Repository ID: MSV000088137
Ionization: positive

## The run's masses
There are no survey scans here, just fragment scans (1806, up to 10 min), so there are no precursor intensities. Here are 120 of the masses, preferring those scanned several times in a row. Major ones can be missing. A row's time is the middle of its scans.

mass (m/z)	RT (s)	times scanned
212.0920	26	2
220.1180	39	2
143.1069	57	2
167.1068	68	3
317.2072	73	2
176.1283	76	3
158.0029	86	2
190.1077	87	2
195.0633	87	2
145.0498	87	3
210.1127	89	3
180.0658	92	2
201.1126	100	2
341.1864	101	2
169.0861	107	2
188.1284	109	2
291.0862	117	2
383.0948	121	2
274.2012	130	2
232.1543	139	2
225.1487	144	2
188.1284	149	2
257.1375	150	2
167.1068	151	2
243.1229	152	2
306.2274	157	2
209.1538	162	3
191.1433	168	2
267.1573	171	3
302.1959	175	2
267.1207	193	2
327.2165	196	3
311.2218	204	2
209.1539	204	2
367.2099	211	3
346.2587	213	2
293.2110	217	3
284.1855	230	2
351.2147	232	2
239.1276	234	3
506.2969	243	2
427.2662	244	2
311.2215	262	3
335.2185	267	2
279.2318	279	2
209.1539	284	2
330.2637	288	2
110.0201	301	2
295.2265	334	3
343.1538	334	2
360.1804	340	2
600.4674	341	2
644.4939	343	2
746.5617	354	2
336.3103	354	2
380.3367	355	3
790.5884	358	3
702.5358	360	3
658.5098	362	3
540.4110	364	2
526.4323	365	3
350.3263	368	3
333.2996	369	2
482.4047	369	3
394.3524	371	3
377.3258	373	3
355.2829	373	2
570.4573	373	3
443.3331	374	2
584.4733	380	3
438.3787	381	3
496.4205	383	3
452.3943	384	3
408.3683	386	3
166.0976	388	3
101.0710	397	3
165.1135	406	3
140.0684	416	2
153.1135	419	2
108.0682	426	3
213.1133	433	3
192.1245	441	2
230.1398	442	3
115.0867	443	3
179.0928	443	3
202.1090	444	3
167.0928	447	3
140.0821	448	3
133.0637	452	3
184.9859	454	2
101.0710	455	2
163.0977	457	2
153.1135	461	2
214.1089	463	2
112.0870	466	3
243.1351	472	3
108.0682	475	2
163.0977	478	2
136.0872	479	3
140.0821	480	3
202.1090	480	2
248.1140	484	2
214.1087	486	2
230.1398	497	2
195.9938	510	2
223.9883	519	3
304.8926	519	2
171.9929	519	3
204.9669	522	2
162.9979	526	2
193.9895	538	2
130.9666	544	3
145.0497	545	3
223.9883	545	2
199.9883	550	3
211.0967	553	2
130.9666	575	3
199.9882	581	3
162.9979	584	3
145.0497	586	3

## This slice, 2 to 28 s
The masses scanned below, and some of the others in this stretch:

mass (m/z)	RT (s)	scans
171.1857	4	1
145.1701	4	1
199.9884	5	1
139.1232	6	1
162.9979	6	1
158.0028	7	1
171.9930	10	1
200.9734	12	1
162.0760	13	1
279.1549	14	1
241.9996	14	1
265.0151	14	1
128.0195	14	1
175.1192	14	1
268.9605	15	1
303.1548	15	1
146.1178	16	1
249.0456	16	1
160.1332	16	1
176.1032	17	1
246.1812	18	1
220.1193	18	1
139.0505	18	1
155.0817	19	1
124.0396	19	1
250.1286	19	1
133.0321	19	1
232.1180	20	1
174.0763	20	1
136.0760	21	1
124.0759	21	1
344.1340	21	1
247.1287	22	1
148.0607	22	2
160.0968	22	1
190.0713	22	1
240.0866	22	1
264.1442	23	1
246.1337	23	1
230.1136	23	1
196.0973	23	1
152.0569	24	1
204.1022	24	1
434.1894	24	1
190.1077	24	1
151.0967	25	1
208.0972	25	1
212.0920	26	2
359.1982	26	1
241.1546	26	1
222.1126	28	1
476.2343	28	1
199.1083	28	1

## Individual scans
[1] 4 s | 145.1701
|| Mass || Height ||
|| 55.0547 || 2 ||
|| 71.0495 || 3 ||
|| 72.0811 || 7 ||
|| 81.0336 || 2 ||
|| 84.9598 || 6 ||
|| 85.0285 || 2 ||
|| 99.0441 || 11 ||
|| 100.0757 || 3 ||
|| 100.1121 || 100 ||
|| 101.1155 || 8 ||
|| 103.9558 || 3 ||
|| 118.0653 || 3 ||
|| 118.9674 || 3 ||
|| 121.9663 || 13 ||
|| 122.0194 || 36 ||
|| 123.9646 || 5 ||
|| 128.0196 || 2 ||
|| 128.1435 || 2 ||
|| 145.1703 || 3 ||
Ion C8H21N2+, likely [M+H]+ of C8H20N2; structure open. (p = 0.93). Likely class: Organonitrogen compounds.
Fragment ions: m/z 72.0811 C4H10N+ loss of C4H11N; m/z 100.1121 C6H14N+ loss of C2H7N; m/z 145.1703 C8H21N2+ precursor

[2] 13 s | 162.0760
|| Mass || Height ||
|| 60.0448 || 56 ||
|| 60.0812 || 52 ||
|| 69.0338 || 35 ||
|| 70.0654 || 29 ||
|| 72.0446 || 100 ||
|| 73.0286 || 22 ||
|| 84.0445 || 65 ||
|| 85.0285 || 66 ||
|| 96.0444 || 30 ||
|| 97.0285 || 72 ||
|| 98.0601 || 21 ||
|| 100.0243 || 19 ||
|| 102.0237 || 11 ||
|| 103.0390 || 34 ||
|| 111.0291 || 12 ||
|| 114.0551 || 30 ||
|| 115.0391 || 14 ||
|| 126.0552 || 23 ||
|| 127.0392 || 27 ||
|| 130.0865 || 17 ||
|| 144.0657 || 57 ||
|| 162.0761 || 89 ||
Composition C6H12NO4+; not identified further. (p = 1.00).
Fragment ions: m/z 60.0448 C2H6NO+ loss of C4H6O3; m/z 60.0812 C3H10N+ loss of C3H2O4; m/z 69.0338 C4H5O+ loss of C2H7NO3; m/z 70.0654 C4H8N+ loss of C2H4O4; m/z 72.0446 C3H6NO+ loss of C3H6O3; m/z 73.0286 C3H5O2+ loss of C3H7NO2; m/z 84.0445 C4H6NO+ loss of C2H6O3; m/z 85.0285 C4H5O2+ loss of C2H7NO2; m/z 96.0444 C5H6NO+; m/z 97.0285 C5H5O2+; m/z 98.0601 C5H8NO+ loss of CH2O2 + H2O; m/z 103.0390 C4H7O3+ loss of C2H5NO; m/z 114.0551 C5H8NO2+ loss of CH4O2; m/z 115.0391 C5H7O3+ loss of CH5NO; m/z 126.0552 C6H8NO2+ loss of 2 H2O; m/z 127.0392 C6H7O3+ loss of H2O + NH3; m/z 144.0657 C6H10NO3+ loss of H2O; m/z 162.0761 C6H12NO4+ precursor

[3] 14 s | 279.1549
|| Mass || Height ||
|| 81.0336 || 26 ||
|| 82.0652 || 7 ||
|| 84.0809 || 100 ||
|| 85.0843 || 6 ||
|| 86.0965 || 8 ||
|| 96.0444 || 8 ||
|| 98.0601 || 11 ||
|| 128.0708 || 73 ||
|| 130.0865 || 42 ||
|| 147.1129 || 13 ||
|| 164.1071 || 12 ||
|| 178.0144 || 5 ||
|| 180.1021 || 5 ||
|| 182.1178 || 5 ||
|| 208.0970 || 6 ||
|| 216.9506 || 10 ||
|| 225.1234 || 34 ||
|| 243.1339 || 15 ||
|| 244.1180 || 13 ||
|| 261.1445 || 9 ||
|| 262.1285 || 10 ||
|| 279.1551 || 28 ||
Ion C11H23N2O6+, likely [M+H]+ of C11H22N2O6; structure open. (p = 0.99). Likely class: Carboxylic acids and derivatives.
Fragment ions: m/z 81.0336 C5H5O+; m/z 82.0652 C5H8N+ loss of C6H15NO6; m/z 84.0809 C5H10N+ loss of C6H13NO6; m/z 86.0965 C5H12N+ loss of C6H11NO6; m/z 96.0444 C5H6NO+; m/z 98.0601 C5H8NO+ loss of C6H15NO5; m/z 128.0708 C6H10NO2+ loss of C5H13NO4; m/z 130.0865 C6H12NO2+ loss of C5H11NO4; m/z 147.1129 C6H15N2O2+ loss of C5H8O4; m/z 164.1071 C10H14NO+; m/z 180.1021 C10H14NO2+; m/z 182.1178 C10H16NO2+; m/z 208.0970 C11H14NO3+; m/z 225.1234 C11H17N2O3+ loss of 3 H2O; m/z 243.1339 C11H19N2O4+ loss of 2 H2O; m/z 244.1180 C11H18NO5+ loss of H2O + NH3; m/z 261.1445 C11H21N2O5+ loss of H2O; m/z 262.1285 C11H20NO6+ loss of NH3; m/z 279.1551 C11H23N2O6+ precursor
Ranked candidates for C11H22N2O6 [M+H]+: 40% NC(CCCCNCC(=O)C(O)C(O)CO)C(=O)O; 23% NC(CCCCNCC1(O)OCC(O)C1O)C(=O)O; 37% none of these

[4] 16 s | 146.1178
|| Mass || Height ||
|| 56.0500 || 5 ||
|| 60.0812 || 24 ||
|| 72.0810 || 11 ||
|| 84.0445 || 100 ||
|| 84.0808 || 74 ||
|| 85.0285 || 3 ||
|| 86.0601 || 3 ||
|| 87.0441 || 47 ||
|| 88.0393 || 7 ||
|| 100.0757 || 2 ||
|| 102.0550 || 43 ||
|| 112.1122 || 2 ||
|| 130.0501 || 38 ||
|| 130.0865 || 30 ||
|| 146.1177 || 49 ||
Composition C7H16NO2+; not identified further. (p = 1.00).
Fragment ions: m/z 56.0500 C3H6N+ loss of C4H10O2; m/z 60.0812 C3H10N+ loss of C4H6O2; m/z 72.0810 C4H10N+ loss of C3H6O2; m/z 84.0445 C4H6NO+; m/z 84.0808 C5H10N+ loss of C2H6O2; m/z 87.0441 C4H7O2+ loss of C3H9N; m/z 88.0393 C3H6NO2+ loss of C4H10; m/z 102.0550 C4H8NO2+ loss of C3H8; m/z 130.0865 C6H12NO2+ loss of CH4; m/z 146.1177 C7H16NO2+ precursor

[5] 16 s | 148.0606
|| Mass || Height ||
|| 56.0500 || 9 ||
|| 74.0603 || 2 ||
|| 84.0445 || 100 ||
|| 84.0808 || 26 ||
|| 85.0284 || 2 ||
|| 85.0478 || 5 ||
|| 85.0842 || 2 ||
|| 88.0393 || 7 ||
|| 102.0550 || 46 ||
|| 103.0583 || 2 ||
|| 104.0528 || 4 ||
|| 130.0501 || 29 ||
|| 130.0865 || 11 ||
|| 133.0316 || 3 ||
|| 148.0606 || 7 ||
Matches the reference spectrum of glutamic acid. Formula C5H9NO4, ion [M+H]+, structure NC(CCC(=O)O)C(=O)O. Regioisomers cannot be ruled out by MS2. Class: Organic acids and derivatives > Carboxylic acids and derivatives.
Fragment ions: m/z 56.0500 C3H6N+ loss of C2H4O4; m/z 84.0445 C4H6NO+ loss of CH2O2 + H2O; m/z 85.0284 C4H5O2+ loss of CH5NO2; m/z 102.0550 C4H8NO2+ loss of CH2O2; m/z 130.0501 C5H8NO3+ loss of H2O; m/z 148.0606 C5H10NO4+ precursor

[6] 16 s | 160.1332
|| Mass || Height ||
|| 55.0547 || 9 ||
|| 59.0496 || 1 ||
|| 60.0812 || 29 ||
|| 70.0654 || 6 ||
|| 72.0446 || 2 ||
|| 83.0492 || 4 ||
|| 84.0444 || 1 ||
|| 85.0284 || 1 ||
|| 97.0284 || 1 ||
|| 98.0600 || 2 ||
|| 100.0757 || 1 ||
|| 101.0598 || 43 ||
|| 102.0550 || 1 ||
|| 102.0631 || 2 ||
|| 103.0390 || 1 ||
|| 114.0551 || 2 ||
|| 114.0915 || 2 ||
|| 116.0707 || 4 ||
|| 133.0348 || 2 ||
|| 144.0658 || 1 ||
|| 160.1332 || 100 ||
Composition C8H18NO2+; not identified further. (p = 1.00).
Fragment ions: m/z 55.0547 C4H7+ loss of C4H11NO2; m/z 60.0812 C3H10N+ loss of C5H8O2; m/z 70.0654 C4H8N+ loss of C4H10O2; m/z 83.0492 C5H7O+; m/z 98.0600 C5H8NO+; m/z 101.0598 C5H9O2+ loss of C3H9N; m/z 114.0915 C6H12NO+ loss of C2H6O; m/z 116.0707 C5H10NO2+ loss of C3H8; m/z 160.1332 C8H18NO2+ precursor

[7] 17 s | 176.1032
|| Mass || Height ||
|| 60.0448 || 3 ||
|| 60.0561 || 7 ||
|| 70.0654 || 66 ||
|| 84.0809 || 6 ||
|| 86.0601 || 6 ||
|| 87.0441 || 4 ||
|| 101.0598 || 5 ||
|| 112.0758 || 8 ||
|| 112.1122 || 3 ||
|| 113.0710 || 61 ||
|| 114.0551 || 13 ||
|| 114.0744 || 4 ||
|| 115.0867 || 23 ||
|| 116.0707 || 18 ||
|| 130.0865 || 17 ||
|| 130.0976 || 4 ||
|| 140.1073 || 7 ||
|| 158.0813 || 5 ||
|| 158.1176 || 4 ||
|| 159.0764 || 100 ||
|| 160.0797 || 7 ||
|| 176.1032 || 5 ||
Tentative: Citrulline (C6H13N3O3, [M+H]+), NC(=O)NCCCC(N)C(=O)O, or a close isomer. Compound class: Carboxylic acids and derivatives.
Fragment ions: m/z 70.0654 C4H8N+ loss of C2H6N2O3; m/z 86.0601 C4H8NO+ loss of C2H6N2O2; m/z 113.0710 C5H9N2O+ loss of CH5NO2; m/z 114.0551 C5H8NO2+ loss of CH6N2O; m/z 115.0867 C5H11N2O+ loss of CH3NO2; m/z 116.0707 C5H10NO2+ loss of CH4N2O; m/z 130.0976 C5H12N3O+ loss of CH2O2; m/z 159.0764 C6H11N2O3+ loss of NH3; m/z 176.1032 C6H14N3O3+ precursor

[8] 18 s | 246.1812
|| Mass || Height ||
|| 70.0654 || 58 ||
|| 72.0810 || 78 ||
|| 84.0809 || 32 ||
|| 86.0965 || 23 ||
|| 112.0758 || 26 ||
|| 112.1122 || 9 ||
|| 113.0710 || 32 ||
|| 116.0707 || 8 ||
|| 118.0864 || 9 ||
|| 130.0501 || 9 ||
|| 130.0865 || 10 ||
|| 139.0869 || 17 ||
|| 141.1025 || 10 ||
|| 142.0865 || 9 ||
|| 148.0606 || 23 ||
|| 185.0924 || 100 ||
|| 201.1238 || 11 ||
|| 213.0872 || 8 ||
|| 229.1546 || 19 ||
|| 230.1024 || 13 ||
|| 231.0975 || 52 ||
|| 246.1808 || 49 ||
Composition C11H24N3O3+; not identified further. (p = 0.98).
Fragment ions: m/z 70.0654 C4H8N+ loss of C7H16N2O3; m/z 72.0810 C4H10N+ loss of C7H14N2O3; m/z 84.0809 C5H10N+ loss of C6H14N2O3; m/z 86.0965 C5H12N+ loss of C6H12N2O3; m/z 112.0758 C6H10NO+ loss of C5H14N2O2; m/z 112.1122 C7H14N+ loss of C4H10N2O3; m/z 113.0710 C5H9N2O+ loss of C6H15NO2; m/z 116.0707 C5H10NO2+ loss of C6H14N2O; m/z 118.0864 C5H12NO2+ loss of C6H12N2O; m/z 130.0501 C5H8NO3+ loss of C6H16N2; m/z 130.0865 C6H12NO2+ loss of C5H12N2O; m/z 141.1025 C7H13N2O+ loss of C4H11NO2; m/z 142.0865 C7H12NO2+ loss of C4H12N2O; m/z 201.1238 C9H17N2O3+ loss of C2H7N; m/z 229.1546 C11H21N2O3+ loss of NH3; m/z 246.1808 C11H24N3O3+ precursor

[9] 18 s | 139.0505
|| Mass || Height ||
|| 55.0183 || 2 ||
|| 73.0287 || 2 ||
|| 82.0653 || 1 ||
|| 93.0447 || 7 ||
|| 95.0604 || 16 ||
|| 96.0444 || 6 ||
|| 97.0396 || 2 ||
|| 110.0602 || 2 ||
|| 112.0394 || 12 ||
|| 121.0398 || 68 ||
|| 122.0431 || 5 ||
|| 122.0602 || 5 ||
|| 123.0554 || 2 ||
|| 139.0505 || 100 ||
C6H6N2O2, [M+H]+: Urocanic acid or an isomer (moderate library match). O=C(O)C=Cc1c[nH]cn1. (Organoheterocyclic compounds > Azoles).
Fragment ions: m/z 93.0447 C5H5N2+ loss of CH2O2; m/z 95.0604 C5H7N2+ loss of CO2; m/z 97.0396 C4H5N2O+ loss of C2H2O; m/z 121.0398 C6H5N2O+ loss of H2O; m/z 139.0505 C6H7N2O2+ precursor

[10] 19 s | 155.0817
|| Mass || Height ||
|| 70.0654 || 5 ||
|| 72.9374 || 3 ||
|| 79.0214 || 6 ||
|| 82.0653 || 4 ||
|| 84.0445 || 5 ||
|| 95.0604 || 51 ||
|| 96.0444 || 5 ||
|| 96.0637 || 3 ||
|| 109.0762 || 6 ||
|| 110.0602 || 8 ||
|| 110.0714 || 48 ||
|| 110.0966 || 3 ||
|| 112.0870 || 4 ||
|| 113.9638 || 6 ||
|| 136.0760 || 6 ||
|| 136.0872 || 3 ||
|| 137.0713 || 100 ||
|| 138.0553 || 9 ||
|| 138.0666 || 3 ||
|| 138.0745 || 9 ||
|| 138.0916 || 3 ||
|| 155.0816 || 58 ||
Ion C7H11N2O2+, likely [M+H]+ of C7H10N2O2; structure open. (p = 0.96).
Fragment ions: m/z 70.0654 C4H8N+ loss of C3H3NO2; m/z 82.0653 C5H8N+ loss of C2H3NO2; m/z 84.0445 C4H6NO+ loss of C3H5NO; m/z 95.0604 C5H7N2+ loss of C2H4O2; m/z 96.0444 C5H6NO+ loss of C2H5NO; m/z 109.0762 C6H9N2+ loss of CH2O2; m/z 110.0602 C6H8NO+ loss of CH3NO; m/z 137.0713 C7H9N2O+ loss of H2O; m/z 138.0553 C7H8NO2+ loss of NH3; m/z 155.0816 C7H11N2O2+ precursor
Ranked candidates for C7H10N2O2 [M+H]+: 13% 3-(1-methylimidazol-4-yl)propanoic acid, Cn1cnc(CCC(=O)O)c1; 87% none of these

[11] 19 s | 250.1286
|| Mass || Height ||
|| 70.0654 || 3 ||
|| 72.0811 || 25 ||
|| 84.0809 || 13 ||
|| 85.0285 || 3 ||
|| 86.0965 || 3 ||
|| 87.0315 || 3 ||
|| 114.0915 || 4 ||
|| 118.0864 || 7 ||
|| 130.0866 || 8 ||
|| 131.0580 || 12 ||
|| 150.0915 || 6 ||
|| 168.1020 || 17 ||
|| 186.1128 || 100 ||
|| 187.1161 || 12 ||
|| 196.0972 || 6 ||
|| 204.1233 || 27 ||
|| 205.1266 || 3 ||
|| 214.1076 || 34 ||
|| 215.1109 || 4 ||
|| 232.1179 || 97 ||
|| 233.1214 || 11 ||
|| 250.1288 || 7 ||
Ion C10H20NO6+, likely [M+H]+ of C10H19NO6; structure open. (p = 0.99). Likely class: Carboxylic acids and derivatives.
Fragment ions: m/z 72.0811 C4H10N+ loss of C6H10O6; m/z 84.0809 C5H10N+ loss of C5H10O6; m/z 118.0864 C5H12NO2+ loss of C5H8O4; m/z 130.0866 C6H12NO2+ loss of C4H8O4; m/z 150.0915 C9H12NO+; m/z 168.1020 C9H14NO2+; m/z 186.1128 C9H16NO3+ loss of CH2O2 + H2O; m/z 196.0972 C10H14NO3+ loss of 3 H2O; m/z 204.1233 C9H18NO4+ loss of CH2O2; m/z 214.1076 C10H16NO4+ loss of 2 H2O; m/z 232.1179 C10H18NO5+ loss of H2O; m/z 250.1288 C10H20NO6+ precursor
Ranked candidates for C10H19NO6 [M+H]+: 14% CC(C)C(NCC1(O)OCC(O)C1O)C(=O)O (in silico); 13% CC(C)C(NCC(=O)C(O)C(O)CO)C(=O)O; 4% O=C(O)CCCCNCC1(O)OCC(O)C1O; 69% none of these

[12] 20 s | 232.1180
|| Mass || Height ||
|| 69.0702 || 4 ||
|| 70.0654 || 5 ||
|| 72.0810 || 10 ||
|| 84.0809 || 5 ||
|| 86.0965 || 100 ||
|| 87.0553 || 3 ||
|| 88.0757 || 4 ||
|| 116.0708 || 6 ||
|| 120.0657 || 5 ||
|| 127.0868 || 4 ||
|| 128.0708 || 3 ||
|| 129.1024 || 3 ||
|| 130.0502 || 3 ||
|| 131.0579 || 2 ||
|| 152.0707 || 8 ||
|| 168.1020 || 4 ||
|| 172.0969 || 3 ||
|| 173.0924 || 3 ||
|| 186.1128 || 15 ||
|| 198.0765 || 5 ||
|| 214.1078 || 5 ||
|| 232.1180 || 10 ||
Elutes with scan 11, and the two masses fit one molecule, C10H19NO6, as [M+H]+ there and [M+H-H2O]+ here. That would make the ion C10H18NO5+.
Fragment ions: m/z 70.0654 C4H8N+ loss of C6H10O5; m/z 72.0810 C4H10N+ loss of C6H8O5; m/z 84.0809 C5H10N+ loss of C5H8O5; m/z 86.0965 C5H12N+ loss of C5H6O5; m/z 88.0757 C4H10NO+ loss of C6H8O4; m/z 116.0708 C5H10NO2+ loss of C5H8O3; m/z 120.0657 C4H10NO3+ loss of C6H8O2; m/z 152.0707 C8H10NO2+; m/z 168.1020 C9H14NO2+ loss of CH2O2 + H2O; m/z 186.1128 C9H16NO3+ loss of CH2O2; m/z 198.0765 C9H12NO4+; m/z 214.1078 C10H16NO4+ loss of H2O; m/z 232.1180 C10H18NO5+ precursor

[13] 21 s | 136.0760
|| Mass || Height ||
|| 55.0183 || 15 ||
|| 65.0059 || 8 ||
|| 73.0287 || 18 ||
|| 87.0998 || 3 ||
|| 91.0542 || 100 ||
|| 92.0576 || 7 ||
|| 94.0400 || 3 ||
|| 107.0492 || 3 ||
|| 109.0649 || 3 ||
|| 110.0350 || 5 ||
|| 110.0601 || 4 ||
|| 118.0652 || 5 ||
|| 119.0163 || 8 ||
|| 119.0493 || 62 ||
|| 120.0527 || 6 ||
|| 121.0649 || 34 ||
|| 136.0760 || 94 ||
Composition C8H10NO+; not identified further. (p = 1.00).
Fragment ions: m/z 55.0183 C3H3O+ loss of C5H7N; m/z 91.0542 C7H7+ loss of CH3NO; m/z 118.0652 C8H8N+ loss of H2O; m/z 119.0493 C8H7O+ loss of NH3; m/z 136.0760 C8H10NO+ precursor

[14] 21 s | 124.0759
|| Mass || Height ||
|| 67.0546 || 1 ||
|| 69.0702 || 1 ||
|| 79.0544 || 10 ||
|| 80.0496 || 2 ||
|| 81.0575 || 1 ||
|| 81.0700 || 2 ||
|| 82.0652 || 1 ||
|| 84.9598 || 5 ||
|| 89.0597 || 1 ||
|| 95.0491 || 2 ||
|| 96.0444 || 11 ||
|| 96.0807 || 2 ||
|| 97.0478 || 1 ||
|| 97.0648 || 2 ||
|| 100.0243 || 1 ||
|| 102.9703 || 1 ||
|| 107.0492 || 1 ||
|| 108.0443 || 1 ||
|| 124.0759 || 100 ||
Composition C7H10NO+; not identified further. (p = 0.99). Likely class: Organooxygen compounds. May be an in-source fragment.
Fragment ions: m/z 67.0546 C5H7+ loss of C2H3NO; m/z 69.0702 C5H9+ loss of C2HNO; m/z 79.0544 C6H7+ loss of CH3NO; m/z 80.0496 C5H6N+ loss of C2H4O; m/z 81.0700 C6H9+ loss of HNCO; m/z 82.0652 C5H8N+ loss of C2H2O; m/z 95.0491 C6H7O+ loss of CH3N; m/z 96.0444 C5H6NO+ loss of C2H4; m/z 96.0807 C6H10N+ loss of CO; m/z 97.0648 C6H9O+ loss of HCN; m/z 107.0492 C7H7O+ loss of NH3; m/z 108.0443 C6H6NO+ loss of CH4; m/z 124.0759 C7H10NO+ precursor

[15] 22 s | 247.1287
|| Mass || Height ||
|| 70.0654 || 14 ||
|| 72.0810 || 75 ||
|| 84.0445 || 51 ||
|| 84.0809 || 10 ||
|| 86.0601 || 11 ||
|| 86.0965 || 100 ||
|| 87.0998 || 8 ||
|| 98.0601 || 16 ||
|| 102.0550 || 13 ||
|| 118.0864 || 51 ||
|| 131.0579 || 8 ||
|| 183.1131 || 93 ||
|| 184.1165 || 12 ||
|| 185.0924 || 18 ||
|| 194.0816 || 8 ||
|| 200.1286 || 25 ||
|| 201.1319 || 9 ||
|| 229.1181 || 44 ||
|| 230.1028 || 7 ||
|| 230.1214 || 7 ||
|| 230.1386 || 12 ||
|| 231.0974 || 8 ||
Ion C10H19N2O5+, likely [M+H]+ of C10H18N2O5; structure open. (p = 0.99). Likely class: Carboxylic acids and derivatives.
Fragment ions: m/z 70.0654 C4H8N+ loss of C6H11NO5; m/z 72.0810 C4H10N+ loss of C6H9NO5; m/z 84.0445 C4H6NO+ loss of C6H13NO4; m/z 84.0809 C5H10N+ loss of C5H9NO5; m/z 86.0601 C4H8NO+ loss of C6H11NO4; m/z 86.0965 C5H12N+ loss of C5H7NO5; m/z 98.0601 C5H8NO+ loss of C5H11NO4; m/z 102.0550 C4H8NO2+ loss of C6H11NO3; m/z 118.0864 C5H12NO2+ loss of C5H7NO3; m/z 183.1131 C9H15N2O2+ loss of CH2O2 + H2O; m/z 185.0924 C8H13N2O3+ loss of C2H6O2; m/z 194.0816 C10H12NO3+ loss of 2 H2O + NH3; m/z 229.1181 C10H17N2O4+ loss of H2O; m/z 230.1028 C10H16NO5+ loss of NH3; m/z 231.0974 C9H15N2O5+ loss of CH4
Ranked candidates for C10H18N2O5 [M+H]+: 49% H-glu-val-oh, CC(C)C(NC(=O)C(N)CCC(=O)O)C(=O)O; 9% gamma-glutamylvaline, CC(C)C(NC(=O)CCC(N)C(=O)O)C(=O)O; 42% none of these

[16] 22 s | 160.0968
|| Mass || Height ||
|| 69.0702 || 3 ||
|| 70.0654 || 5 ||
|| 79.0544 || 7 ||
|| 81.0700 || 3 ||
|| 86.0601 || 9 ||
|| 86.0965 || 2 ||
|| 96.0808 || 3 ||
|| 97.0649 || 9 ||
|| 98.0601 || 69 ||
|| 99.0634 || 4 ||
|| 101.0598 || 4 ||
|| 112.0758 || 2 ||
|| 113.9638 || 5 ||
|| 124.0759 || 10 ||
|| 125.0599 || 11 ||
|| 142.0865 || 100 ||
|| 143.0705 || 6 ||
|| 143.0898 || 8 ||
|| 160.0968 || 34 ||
Ion C7H14NO3+, likely [M+H]+ of C7H13NO3; structure open. (p = 0.98). Likely class: Pyrrolidines.
Fragment ions: m/z 70.0654 C4H8N+ loss of C3H6O3; m/z 79.0544 C6H7+; m/z 86.0601 C4H8NO+ loss of C3H6O2; m/z 97.0649 C6H9O+ loss of CH5NO2; m/z 98.0601 C5H8NO+ loss of C2H6O2; m/z 124.0759 C7H10NO+ loss of 2 H2O; m/z 125.0599 C7H9O2+ loss of H2O + NH3; m/z 142.0865 C7H12NO2+ loss of H2O; m/z 143.0705 C7H11O3+ loss of NH3; m/z 160.0968 C7H14NO3+ precursor
Ranked candidates for C7H13NO3 [M+H]+: 19% 1-(2,3-dihydroxypropyl)pyrrolidin-2-one, O=C1CCCN1CC(O)CO (in silico); 81% none of these

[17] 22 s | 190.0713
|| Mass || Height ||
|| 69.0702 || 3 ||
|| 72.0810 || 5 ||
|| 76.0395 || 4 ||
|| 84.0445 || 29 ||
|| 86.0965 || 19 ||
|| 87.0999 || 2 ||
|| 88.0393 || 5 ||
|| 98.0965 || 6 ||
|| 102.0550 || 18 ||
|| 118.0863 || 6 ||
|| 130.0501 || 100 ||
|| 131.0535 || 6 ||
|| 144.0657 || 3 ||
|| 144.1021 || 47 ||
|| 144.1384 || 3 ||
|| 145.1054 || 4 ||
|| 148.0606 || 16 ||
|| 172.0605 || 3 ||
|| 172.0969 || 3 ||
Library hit: N-acetyl-dl-glutamic acid; C7H11NO5; [M+H]+; CC(=O)NC(CCC(=O)O)C(=O)O. Belongs to Carboxylic acids and derivatives.
Fragment ions: m/z 72.0810 C4H10N+ loss of C3H2O5; m/z 84.0445 C4H6NO+ loss of C3H6O4; m/z 88.0393 C3H6NO2+ loss of C4H6O3; m/z 102.0550 C4H8NO2+ loss of C3H4O3; m/z 118.0863 C5H12NO2+ loss of C2O3; m/z 130.0501 C5H8NO3+ loss of C2H4O2; m/z 144.0657 C6H10NO3+ loss of CH2O2; m/z 148.0606 C5H10NO4+ loss of C2H2O; m/z 172.0605 C7H10NO4+ loss of H2O

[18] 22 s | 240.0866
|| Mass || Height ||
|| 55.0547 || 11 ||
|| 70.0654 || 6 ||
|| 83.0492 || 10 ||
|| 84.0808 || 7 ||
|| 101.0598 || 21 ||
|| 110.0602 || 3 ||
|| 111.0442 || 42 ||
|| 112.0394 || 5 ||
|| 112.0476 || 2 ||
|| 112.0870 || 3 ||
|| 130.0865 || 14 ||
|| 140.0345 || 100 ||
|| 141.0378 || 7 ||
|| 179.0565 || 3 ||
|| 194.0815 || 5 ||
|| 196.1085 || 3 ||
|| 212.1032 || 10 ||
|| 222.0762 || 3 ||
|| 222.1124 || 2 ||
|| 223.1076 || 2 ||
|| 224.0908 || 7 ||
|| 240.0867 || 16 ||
Ion C11H14NO5+, likely [M+H]+ of C11H13NO5; structure open. (p = 0.93).
Fragment ions: m/z 55.0547 C4H7+ loss of C7H7NO5; m/z 70.0654 C4H8N+ loss of C7H6O5; m/z 83.0492 C5H7O+ loss of C6H7NO4; m/z 84.0808 C5H10N+ loss of C6H4O5; m/z 101.0598 C5H9O2+ loss of C6H5NO3; m/z 111.0442 C6H7O2+ loss of C5H7NO3; m/z 112.0394 C5H6NO2+ loss of C6H8O3; m/z 140.0345 C6H6NO3+ loss of C5H8O2; m/z 194.0815 C10H12NO3+ loss of CH2O2; m/z 240.0867 C11H14NO5+ precursor

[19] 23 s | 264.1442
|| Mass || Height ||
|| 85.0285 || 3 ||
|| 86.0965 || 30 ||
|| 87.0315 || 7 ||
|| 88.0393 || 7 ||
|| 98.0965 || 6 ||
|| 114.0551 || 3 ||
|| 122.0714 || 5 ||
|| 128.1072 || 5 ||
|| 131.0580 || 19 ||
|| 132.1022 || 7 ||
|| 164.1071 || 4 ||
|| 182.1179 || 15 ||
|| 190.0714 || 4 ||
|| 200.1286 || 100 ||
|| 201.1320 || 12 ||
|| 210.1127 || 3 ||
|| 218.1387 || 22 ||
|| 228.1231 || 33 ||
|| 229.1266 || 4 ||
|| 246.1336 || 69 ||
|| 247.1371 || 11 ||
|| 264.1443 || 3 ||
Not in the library, but it fragments like a known compound (CC(C)(C)C(N)C(=O)OCC(=O)C(O)C(O)C(O)CO) offset by -30.0106 = -CH2O. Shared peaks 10, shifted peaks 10. Formula C11H21NO6, [M+H]+. The link is tentative.
Fragment ions: m/z 85.0285 C4H5O2+ loss of C7H17NO4; m/z 86.0965 C5H12N+ loss of C6H10O6; m/z 98.0965 C6H12N+ loss of C5H10O6; m/z 128.1072 C7H14NO+ loss of C4H8O5; m/z 132.1022 C6H14NO2+ loss of C5H8O4; m/z 164.1071 C10H14NO+; m/z 182.1179 C10H16NO2+; m/z 200.1286 C10H18NO3+ loss of CH2O2 + H2O; m/z 210.1127 C11H16NO3+ loss of 3 H2O; m/z 218.1387 C10H20NO4+ loss of CH2O2; m/z 228.1231 C11H18NO4+ loss of 2 H2O; m/z 246.1336 C11H20NO5+ loss of H2O; m/z 264.1443 C11H22NO6+ precursor

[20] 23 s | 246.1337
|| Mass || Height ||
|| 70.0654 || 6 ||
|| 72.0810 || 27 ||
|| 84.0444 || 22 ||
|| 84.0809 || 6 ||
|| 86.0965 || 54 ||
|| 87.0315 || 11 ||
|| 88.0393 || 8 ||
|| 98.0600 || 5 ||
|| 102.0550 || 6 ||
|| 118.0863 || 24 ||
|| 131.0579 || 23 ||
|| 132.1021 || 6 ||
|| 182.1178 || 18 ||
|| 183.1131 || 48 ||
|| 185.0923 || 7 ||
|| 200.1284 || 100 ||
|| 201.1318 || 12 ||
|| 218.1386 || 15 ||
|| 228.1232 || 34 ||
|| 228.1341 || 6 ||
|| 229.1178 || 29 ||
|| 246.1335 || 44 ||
Elutes with scan 19, and together they fit one molecule, C11H21NO6, as [M+H]+ there and [M+H-H2O]+ here. So this ion is probably C11H20NO5+.
Fragment ions: m/z 70.0654 C4H8N+ loss of C7H12O5; m/z 72.0810 C4H10N+ loss of C7H10O5; m/z 84.0444 C4H6NO+ loss of C7H14O4; m/z 84.0809 C5H10N+ loss of C6H10O5; m/z 86.0965 C5H12N+ loss of C6H8O5; m/z 88.0393 C3H6NO2+ loss of C8H14O3; m/z 98.0600 C5H8NO+ loss of C6H12O4; m/z 102.0550 C4H8NO2+ loss of C7H12O3; m/z 118.0863 C5H12NO2+ loss of C6H8O3; m/z 132.1021 C6H14NO2+ loss of C5H6O3; m/z 182.1178 C10H16NO2+ loss of CH2O2 + H2O; m/z 200.1284 C10H18NO3+ loss of CH2O2; m/z 218.1386 C10H20NO4+ loss of CO; m/z 228.1232 C11H18NO4+ loss of H2O; m/z 246.1335 C11H20NO5+ precursor

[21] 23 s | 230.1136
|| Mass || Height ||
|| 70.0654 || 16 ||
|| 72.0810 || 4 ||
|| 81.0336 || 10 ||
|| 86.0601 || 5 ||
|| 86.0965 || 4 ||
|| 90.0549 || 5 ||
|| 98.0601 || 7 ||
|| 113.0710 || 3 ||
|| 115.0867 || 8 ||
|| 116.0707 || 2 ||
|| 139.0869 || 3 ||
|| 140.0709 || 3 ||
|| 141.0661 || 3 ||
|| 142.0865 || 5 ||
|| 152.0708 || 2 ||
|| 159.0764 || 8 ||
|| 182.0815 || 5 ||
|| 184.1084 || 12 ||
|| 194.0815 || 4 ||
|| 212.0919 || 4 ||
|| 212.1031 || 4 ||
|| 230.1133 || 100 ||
Ion C9H16N3O4+, likely [M+H]+ of C9H15N3O4; structure open. (p = 0.86).
Fragment ions: m/z 70.0654 C4H8N+ loss of C5H8N2O4; m/z 72.0810 C4H10N+ loss of C5H6N2O4; m/z 81.0336 C5H5O+ loss of C4H11N3O3; m/z 86.0601 C4H8NO+ loss of C5H8N2O3; m/z 86.0965 C5H12N+ loss of C4H4N2O4; m/z 90.0549 C3H8NO2+ loss of C6H8N2O2; m/z 98.0601 C5H8NO+ loss of C4H8N2O3; m/z 113.0710 C5H9N2O+ loss of C4H7NO3; m/z 115.0867 C5H11N2O+ loss of C4H5NO3; m/z 116.0707 C5H10NO2+ loss of C4H6N2O2; m/z 139.0869 C7H11N2O+ loss of C2H5NO3; m/z 140.0709 C7H10NO2+ loss of C2H6N2O2; m/z 141.0661 C6H9N2O2+ loss of C3H7NO2; m/z 142.0865 C7H12NO2+ loss of C2H4N2O2; m/z 152.0708 C8H10NO2+ loss of CH6N2O2; m/z 159.0764 C6H11N2O3+ loss of C3H5NO; m/z 184.1084 C8H14N3O2+ loss of CH2O2; m/z 212.1031 C9H14N3O3+ loss of H2O; m/z 230.1133 C9H16N3O4+ precursor

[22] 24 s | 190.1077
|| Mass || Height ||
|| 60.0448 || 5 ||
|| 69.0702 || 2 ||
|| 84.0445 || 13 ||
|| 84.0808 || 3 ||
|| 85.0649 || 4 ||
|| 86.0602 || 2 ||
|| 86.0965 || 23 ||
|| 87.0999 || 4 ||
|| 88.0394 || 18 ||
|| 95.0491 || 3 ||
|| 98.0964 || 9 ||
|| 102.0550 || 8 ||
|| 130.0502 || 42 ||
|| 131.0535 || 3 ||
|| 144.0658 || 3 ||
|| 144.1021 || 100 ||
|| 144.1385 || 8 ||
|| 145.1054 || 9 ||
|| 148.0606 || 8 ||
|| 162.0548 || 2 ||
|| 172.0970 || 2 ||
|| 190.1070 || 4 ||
Composition C8H16NO4+; not identified further. (p = 1.00).
Fragment ions: m/z 60.0448 C2H6NO+ loss of C6H10O3; m/z 84.0445 C4H6NO+ loss of C4H10O3; m/z 85.0649 C5H9O+ loss of C3H7NO3; m/z 86.0965 C5H12N+ loss of C3H4O4; m/z 88.0394 C3H6NO2+ loss of C5H10O2; m/z 98.0964 C6H12N+ loss of C2H4O4; m/z 102.0550 C4H8NO2+ loss of C4H8O2; m/z 130.0502 C5H8NO3+ loss of C3H8O; m/z 144.1021 C7H14NO2+ loss of CH2O2; m/z 148.0606 C5H10NO4+ loss of C3H6; m/z 190.1070 C8H16NO4+ precursor

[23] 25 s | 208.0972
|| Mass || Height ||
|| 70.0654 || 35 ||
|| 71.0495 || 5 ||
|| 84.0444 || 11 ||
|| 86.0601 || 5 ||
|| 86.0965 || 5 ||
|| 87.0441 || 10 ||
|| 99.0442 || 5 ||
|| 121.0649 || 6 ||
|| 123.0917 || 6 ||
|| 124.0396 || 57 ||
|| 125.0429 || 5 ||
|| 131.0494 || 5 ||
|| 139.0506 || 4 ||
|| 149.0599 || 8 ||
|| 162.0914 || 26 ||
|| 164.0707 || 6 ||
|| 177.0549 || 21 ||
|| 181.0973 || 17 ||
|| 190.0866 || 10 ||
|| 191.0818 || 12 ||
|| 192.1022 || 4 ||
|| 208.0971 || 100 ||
Composition C11H14NO3+; not identified further. (p = 0.98).
Fragment ions: m/z 70.0654 C4H8N+ loss of C7H6O3; m/z 71.0495 C4H7O+ loss of C7H7NO2; m/z 84.0444 C4H6NO+ loss of C7H8O2; m/z 86.0601 C4H8NO+ loss of C7H6O2; m/z 87.0441 C4H7O2+ loss of C7H7NO; m/z 99.0442 C5H7O2+ loss of C6H7NO; m/z 121.0649 C8H9O+ loss of C3H5NO2; m/z 124.0396 C6H6NO2+ loss of C5H8O; m/z 131.0494 C9H7O+ loss of C2H7NO2; m/z 149.0599 C9H9O2+ loss of C2H5NO; m/z 162.0914 C10H12NO+ loss of CH2O2; m/z 164.0707 C9H10NO2+ loss of C2H4O; m/z 177.0549 C10H9O3+ loss of CH5N; m/z 190.0866 C11H12NO2+ loss of H2O; m/z 208.0971 C11H14NO3+ precursor

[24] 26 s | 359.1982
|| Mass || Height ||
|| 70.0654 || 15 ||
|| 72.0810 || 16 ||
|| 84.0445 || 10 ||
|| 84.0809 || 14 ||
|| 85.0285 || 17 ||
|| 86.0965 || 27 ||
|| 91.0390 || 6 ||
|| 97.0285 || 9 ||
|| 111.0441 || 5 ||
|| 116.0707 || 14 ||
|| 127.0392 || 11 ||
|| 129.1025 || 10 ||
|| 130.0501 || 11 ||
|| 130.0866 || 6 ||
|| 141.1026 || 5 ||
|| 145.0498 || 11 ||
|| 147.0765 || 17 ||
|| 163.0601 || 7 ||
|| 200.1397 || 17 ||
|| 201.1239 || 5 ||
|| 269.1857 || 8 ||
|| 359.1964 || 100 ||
Low-mass fragments fit 147.0765 C5H11N2O3+, 145.0498 C6H9O4+, 141.1026 C7H13N2O+, 130.0866 C6H12NO2+, 130.0501 C5H8NO3+, 129.1025 C6H13N2O+, 127.0392 C6H7O3+, 116.0707 C5H10NO2+, 111.0441 C6H7O2+, 97.0285 C5H5O2+, 91.0390 C3H7O3+, 86.0965 C5H12N+, 85.0285 C4H5O2+, 84.0809 C5H10N+, 84.0445 C4H6NO+, 72.0810 C4H10N+, 70.0654 C4H8N+.

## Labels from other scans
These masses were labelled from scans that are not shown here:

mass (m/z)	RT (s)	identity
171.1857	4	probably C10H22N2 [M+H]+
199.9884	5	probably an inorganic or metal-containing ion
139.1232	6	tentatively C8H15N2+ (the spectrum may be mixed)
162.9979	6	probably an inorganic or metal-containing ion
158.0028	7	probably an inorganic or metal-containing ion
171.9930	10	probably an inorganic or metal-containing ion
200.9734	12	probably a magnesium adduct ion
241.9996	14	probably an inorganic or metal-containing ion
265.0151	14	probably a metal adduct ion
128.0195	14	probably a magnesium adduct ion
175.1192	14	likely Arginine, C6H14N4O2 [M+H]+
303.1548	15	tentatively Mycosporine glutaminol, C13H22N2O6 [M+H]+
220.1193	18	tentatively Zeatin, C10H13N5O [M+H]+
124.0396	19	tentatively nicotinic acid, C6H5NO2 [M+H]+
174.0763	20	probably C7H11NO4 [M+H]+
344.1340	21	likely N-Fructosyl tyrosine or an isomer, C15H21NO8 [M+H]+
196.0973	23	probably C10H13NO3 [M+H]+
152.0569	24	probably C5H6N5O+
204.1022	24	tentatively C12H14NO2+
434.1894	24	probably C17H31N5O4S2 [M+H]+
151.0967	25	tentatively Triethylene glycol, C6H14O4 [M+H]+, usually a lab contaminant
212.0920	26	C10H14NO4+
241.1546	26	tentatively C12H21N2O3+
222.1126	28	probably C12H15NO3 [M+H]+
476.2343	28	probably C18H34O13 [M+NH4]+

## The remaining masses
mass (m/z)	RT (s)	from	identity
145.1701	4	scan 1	probably C8H20N2 [M+H]+
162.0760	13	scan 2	C6H12NO4+
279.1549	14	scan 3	probably C11H22N2O6 [M+H]+
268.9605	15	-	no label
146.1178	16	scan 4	C7H16NO2+
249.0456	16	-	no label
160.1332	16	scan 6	C8H18NO2+
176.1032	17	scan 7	tentatively Citrulline or an isomer, C6H13N3O3 [M+H]+
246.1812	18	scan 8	C11H24N3O3+
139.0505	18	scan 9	tentatively Urocanic acid or an isomer, C6H6N2O2 [M+H]+
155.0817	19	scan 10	probably C7H10N2O2 [M+H]+
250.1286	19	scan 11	probably C10H19NO6 [M+H]+
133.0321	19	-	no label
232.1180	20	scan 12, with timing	probably [M+H-H2O]+ of the molecule that gives 250.1286 (C10H19NO6)
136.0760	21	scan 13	C8H10NO+
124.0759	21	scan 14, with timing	probably [M+H-2H2O]+ of the molecule that gives 160.0968 (C7H13NO3)
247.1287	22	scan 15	probably C10H18N2O5 [M+H]+
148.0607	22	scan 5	putatively glutamic acid, C5H9NO4 [M+H]+
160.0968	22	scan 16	probably C7H13NO3 [M+H]+
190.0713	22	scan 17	putatively N-acetyl-dl-glutamic acid, C7H11NO5 [M+H]+
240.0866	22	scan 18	probably C11H13NO5 [M+H]+
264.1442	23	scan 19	probably C11H21NO6 [M+H]+
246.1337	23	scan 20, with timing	probably [M+H-H2O]+ of the molecule that gives 264.1442 (C11H21NO6)
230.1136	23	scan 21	probably C9H15N3O4 [M+H]+
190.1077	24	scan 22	C8H16NO4+
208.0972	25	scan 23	C11H14NO3+
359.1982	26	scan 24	no label
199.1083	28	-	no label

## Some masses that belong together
- At 19 s, 2 masses probably come from one molecule, C10H19NO6: 250.1286 [M+H]+ and 232.1180 [M+H-H2O]+.
- At 22 s, 2 masses probably come from one molecule, C7H13NO3: 160.0968 [M+H]+ and 124.0759 [M+H-2H2O]+.
- At 23 s, 2 masses probably come from one molecule, C11H21NO6: 264.1442 [M+H]+ and 246.1337 [M+H-H2O]+.